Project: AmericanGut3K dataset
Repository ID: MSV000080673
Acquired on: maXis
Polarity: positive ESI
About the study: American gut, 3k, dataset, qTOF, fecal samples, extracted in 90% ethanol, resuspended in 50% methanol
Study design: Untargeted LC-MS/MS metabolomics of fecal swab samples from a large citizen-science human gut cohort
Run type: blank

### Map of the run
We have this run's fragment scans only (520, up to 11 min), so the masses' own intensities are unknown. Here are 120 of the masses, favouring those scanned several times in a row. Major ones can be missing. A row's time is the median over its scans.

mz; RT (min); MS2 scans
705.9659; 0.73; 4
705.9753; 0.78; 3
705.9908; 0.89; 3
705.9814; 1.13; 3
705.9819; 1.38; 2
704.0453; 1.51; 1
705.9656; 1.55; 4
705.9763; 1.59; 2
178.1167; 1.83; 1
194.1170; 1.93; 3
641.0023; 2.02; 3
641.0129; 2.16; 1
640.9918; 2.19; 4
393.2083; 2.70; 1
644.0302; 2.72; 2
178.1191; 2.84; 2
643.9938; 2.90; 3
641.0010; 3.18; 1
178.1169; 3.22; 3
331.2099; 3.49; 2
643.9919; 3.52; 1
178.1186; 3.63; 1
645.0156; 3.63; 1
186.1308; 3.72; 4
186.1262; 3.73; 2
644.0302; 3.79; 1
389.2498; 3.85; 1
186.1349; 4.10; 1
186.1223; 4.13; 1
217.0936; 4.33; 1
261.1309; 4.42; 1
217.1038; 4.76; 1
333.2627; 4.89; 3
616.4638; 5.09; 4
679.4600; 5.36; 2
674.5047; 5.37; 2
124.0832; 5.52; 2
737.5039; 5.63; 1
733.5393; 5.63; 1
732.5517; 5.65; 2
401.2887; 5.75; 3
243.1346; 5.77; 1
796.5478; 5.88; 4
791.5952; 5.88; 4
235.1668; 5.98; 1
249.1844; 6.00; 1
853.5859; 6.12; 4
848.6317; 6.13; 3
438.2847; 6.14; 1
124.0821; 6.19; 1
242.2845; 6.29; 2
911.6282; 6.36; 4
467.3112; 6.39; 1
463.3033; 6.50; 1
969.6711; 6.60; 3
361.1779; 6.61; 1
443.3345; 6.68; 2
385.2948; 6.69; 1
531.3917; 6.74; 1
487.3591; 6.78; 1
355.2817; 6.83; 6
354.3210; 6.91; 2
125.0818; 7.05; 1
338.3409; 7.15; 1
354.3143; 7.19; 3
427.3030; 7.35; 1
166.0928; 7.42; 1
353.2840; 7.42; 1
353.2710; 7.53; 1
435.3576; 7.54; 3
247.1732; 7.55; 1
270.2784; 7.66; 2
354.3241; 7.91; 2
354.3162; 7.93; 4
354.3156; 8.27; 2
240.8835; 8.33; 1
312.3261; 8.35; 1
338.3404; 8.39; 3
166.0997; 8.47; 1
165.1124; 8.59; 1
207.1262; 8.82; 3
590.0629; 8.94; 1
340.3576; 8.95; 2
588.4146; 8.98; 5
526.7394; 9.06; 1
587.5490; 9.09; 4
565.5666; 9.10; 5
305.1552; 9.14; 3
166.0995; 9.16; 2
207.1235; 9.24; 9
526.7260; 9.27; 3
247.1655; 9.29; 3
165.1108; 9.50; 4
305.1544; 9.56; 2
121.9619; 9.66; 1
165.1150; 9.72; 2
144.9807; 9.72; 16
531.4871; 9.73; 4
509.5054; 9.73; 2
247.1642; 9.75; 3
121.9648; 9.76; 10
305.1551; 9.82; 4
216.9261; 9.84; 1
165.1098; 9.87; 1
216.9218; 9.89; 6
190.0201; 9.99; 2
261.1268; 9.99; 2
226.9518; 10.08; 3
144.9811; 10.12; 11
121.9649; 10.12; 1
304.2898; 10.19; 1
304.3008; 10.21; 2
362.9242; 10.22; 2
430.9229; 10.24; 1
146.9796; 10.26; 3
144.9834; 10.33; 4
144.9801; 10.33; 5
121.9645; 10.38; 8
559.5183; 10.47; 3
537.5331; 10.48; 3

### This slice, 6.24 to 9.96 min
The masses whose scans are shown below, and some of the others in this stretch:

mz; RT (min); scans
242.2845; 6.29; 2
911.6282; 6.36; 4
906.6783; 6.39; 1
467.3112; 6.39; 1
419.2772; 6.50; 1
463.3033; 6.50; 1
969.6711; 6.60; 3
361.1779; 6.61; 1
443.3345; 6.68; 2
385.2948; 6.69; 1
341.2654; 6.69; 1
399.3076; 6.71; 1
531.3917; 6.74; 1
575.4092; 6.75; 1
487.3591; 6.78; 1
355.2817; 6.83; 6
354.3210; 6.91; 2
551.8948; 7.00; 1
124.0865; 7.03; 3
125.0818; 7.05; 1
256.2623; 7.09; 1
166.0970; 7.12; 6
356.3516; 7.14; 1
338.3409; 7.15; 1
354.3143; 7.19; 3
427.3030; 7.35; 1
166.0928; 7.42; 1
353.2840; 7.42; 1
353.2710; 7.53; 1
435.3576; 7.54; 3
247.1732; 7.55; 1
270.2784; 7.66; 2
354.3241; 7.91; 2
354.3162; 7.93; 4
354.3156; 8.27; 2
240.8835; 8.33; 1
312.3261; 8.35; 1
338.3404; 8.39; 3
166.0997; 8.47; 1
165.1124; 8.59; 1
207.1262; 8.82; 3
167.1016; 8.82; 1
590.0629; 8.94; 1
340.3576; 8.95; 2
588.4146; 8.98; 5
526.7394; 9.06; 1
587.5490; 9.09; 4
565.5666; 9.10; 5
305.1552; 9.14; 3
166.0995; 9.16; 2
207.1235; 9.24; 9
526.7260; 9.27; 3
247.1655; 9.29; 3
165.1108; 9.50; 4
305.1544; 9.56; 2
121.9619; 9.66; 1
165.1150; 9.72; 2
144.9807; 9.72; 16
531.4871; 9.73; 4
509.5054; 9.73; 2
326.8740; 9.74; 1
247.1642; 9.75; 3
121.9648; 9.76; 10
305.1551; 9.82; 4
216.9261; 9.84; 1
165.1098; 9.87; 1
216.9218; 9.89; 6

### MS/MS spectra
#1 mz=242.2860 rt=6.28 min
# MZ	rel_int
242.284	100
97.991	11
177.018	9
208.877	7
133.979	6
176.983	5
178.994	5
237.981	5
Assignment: Ion formula probably C16H36N+. This scan alone may not settle the call.

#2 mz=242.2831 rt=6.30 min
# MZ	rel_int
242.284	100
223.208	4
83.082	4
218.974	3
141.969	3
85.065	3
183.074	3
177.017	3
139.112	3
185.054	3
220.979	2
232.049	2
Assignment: Ion formula probably C16H36N+. This scan alone may not settle the call.

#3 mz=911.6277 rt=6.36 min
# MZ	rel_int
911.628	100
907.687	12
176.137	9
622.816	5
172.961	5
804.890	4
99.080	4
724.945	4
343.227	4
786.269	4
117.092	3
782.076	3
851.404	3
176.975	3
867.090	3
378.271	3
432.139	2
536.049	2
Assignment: Ion formula probably C45H92NaO16+. This ion alone may not settle the call.

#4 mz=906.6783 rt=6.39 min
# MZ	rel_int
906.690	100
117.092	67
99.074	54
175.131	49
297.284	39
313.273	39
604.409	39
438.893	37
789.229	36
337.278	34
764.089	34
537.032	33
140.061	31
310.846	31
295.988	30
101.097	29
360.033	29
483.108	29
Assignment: Ion formula probably C45H96NO16+. This scan alone may not settle the call.

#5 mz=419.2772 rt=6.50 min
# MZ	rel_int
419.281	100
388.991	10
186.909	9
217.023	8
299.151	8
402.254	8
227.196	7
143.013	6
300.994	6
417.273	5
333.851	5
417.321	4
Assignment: Ion formula probably C25H39O5+. This scan alone may not settle the call.

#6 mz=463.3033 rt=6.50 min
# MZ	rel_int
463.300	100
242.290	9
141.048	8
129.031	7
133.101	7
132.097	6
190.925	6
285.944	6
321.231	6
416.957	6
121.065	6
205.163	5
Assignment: Composition C25H44NaO6+; not identified further. This ion alone may not settle the call.

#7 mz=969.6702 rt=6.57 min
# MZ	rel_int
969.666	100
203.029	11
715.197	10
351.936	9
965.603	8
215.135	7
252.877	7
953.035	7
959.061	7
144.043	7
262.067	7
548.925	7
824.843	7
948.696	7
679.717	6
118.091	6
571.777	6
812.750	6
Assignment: Ion formula probably C48H98NaO17+. This ion alone may not settle the call.

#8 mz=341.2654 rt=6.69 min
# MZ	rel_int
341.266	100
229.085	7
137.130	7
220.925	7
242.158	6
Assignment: Composition C18H38NaO4+; not identified further. This ion alone may not settle the call.

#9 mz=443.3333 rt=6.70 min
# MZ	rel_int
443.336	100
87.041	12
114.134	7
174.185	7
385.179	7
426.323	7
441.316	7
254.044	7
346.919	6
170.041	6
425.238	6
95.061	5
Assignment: Ion formula probably C23H48NaO6+. This ion alone may not settle the call.

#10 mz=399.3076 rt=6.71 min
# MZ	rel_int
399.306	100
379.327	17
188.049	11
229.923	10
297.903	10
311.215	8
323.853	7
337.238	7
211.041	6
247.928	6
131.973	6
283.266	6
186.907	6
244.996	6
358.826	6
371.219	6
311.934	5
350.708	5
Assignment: Composition C21H44NaO5+; not identified further. This ion alone may not settle the call.

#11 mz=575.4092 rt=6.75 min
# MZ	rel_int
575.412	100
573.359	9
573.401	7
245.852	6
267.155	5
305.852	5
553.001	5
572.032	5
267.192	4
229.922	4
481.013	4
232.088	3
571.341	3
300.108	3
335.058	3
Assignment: Ion formula probably C29H60NaO9+. This ion alone may not settle the call.

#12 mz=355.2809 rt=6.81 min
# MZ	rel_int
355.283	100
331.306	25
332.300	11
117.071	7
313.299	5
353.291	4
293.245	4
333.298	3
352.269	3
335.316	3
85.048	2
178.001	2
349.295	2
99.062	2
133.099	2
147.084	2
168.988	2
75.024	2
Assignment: Ion formula probably C19H40NaO4+. This ion alone may not settle the call.

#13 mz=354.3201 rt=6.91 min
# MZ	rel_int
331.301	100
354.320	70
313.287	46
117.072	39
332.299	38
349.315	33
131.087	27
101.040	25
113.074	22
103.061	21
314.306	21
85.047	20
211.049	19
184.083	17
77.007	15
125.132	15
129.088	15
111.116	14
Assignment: By mass alone: 125.132 C9H17+, 111.116 C8H15+. Formula: undetermined. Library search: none.

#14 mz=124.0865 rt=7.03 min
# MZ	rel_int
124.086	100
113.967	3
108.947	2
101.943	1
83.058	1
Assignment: Ion formula probably C6H10N3+. This scan alone may not settle the call.

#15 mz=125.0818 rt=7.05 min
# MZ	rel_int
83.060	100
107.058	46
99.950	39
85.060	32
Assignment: Likely formula C5H8N4 ([M+H]+, ion C5H9N4+).

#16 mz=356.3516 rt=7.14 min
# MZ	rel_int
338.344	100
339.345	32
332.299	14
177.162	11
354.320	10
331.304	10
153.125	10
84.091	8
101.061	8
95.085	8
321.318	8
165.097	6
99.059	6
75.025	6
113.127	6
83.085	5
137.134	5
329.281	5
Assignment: Composition C22H46NO2+; not identified further. This scan alone may not settle the call.

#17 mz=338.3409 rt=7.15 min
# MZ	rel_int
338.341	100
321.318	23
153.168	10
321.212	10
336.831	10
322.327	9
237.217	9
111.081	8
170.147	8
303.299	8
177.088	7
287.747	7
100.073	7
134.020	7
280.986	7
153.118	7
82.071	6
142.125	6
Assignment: Ion formula probably C22H44NO+.

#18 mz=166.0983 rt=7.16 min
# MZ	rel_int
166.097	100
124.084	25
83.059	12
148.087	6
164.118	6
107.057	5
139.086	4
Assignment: Mass differences fit H2O to 148.087, HCN to 139.086. Formula: undetermined. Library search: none.

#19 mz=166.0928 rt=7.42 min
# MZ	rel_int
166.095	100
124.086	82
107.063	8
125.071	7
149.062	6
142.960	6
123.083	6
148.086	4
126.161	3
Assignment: Formula: undetermined. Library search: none.

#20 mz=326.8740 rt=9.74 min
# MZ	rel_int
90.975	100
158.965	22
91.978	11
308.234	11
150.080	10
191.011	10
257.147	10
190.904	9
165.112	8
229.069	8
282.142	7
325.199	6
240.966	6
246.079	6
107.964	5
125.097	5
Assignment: Likely salt cluster ion: C2H6O6Cl2Na4K+.

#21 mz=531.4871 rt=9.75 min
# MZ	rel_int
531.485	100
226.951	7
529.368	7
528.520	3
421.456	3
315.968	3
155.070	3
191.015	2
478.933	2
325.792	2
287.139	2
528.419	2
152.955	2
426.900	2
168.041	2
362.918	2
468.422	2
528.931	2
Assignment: Ion formula probably C32H64N2NaO2+. This ion alone may not settle the call.

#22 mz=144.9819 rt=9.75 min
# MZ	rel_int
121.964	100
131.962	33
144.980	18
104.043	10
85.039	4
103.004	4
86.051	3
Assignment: Ion formula probably C2H7ClO3P+. This scan alone may not settle the call. Some main peaks are unassigned, so the spectrum may be mixed.

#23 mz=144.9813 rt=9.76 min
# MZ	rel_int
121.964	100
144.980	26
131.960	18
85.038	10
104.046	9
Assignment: Ion formula probably C2H7ClO3P+. This scan alone may not settle the call. Some main peaks are unassigned, so the spectrum may be mixed.

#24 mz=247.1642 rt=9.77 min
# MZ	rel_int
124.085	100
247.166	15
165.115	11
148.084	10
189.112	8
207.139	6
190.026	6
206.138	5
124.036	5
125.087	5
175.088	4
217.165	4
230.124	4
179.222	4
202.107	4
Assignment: Ion formula probably C11H23N2O4+. This scan alone may not settle the call.

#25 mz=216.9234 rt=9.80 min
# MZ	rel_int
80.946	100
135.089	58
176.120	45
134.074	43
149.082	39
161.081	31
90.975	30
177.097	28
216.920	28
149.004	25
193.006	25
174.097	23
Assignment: Ion formula probably C5H4Cl3O3+. This scan alone may not settle the call.

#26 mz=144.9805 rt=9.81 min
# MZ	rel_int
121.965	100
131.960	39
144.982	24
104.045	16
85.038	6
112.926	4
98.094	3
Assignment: Ion formula probably C2H7ClO3P+. This scan alone may not settle the call. Some main peaks are unassigned, so the spectrum may be mixed.

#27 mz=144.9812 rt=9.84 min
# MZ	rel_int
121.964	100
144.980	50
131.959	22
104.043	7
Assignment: Ion formula probably C2H7ClO3P+. This scan alone may not settle the call. Some main peaks are unassigned, so the spectrum may be mixed.

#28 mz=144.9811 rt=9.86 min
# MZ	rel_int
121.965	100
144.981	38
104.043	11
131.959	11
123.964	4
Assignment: Likely inorganic or metal-containing ion.

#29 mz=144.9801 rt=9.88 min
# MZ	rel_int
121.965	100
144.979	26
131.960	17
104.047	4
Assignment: Likely inorganic or metal-containing ion.

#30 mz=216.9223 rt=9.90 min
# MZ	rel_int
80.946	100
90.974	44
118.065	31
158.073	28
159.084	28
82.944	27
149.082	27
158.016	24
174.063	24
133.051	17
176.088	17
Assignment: Ion formula probably C5H4Cl3O3+. This scan alone may not settle the call.

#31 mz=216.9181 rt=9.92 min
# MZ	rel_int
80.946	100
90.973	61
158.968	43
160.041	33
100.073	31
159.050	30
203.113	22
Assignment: Likely inorganic or metal-containing ion. This scan alone may not settle the call.

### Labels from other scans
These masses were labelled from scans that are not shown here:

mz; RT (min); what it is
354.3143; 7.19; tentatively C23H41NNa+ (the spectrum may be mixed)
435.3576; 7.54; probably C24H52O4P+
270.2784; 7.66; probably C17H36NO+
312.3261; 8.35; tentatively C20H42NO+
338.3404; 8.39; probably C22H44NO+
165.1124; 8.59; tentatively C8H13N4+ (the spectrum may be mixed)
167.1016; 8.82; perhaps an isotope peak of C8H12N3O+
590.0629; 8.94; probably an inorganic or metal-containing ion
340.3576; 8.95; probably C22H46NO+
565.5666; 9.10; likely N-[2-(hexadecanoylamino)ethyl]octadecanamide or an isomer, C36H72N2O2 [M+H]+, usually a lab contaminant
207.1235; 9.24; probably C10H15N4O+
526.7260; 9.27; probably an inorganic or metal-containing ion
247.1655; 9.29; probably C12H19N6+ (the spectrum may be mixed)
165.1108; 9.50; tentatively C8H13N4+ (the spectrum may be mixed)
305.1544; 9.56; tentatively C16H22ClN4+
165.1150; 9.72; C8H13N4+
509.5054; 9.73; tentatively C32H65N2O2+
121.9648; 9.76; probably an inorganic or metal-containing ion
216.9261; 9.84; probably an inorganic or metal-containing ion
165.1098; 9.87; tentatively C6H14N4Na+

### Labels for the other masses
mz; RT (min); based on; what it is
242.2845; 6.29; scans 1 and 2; tentatively C16H36N+
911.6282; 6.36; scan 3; tentatively C45H92NaO16+
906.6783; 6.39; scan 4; tentatively C45H96NO16+
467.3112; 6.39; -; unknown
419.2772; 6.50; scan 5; tentatively C25H39O5+
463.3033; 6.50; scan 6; probably C25H44NaO6+
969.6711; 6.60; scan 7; tentatively C48H98NaO17+
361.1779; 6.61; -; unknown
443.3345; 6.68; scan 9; tentatively C23H48NaO6+
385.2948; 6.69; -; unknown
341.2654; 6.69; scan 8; probably C18H38NaO4+
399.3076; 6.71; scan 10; probably C21H44NaO5+
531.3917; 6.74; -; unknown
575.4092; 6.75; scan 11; tentatively C29H60NaO9+
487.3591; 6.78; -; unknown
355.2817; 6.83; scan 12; tentatively C19H40NaO4+
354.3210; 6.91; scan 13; unknown
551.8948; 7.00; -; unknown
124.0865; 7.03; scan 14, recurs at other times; tentatively C6H10N3+ (perhaps background, or a peak's tail)
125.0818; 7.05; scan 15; probably C5H8N4 [M+H]+
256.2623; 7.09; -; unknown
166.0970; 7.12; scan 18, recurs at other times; unknown (perhaps background, or a peak's tail)
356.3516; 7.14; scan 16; probably C22H46NO2+
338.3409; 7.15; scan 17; tentatively C22H44NO+
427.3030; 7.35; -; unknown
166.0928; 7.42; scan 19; unknown
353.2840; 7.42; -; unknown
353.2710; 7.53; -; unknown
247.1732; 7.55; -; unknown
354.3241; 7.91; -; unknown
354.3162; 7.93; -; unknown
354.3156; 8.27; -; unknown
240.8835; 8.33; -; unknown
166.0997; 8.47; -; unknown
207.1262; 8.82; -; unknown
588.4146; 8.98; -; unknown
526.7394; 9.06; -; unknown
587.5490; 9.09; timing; probably [M+Na]+ of the molecule that gives 565.5666 (likely N-[2-(hexadecanoylamino)ethyl]octadecanamide or an isomer), usually a lab contaminant
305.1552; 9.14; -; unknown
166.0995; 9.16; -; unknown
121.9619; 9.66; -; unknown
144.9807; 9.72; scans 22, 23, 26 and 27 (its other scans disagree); tentatively C2H7ClO3P+ (the spectrum may be mixed)
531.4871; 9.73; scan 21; tentatively C32H64N2NaO2+
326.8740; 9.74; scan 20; probably a salt cluster ion
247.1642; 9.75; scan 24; tentatively C11H23N2O4+
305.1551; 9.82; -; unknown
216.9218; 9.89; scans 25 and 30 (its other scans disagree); tentatively C5H4Cl3O3+

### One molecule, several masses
- At 9.10 min, 2 masses probably come from one molecule, likely N-[2-(hexadecanoylamino)ethyl]octadecanamide or an isomer (C36H72N2O2), usually a lab contaminant: 565.5666 [M+H]+ and 587.5490 [M+Na]+.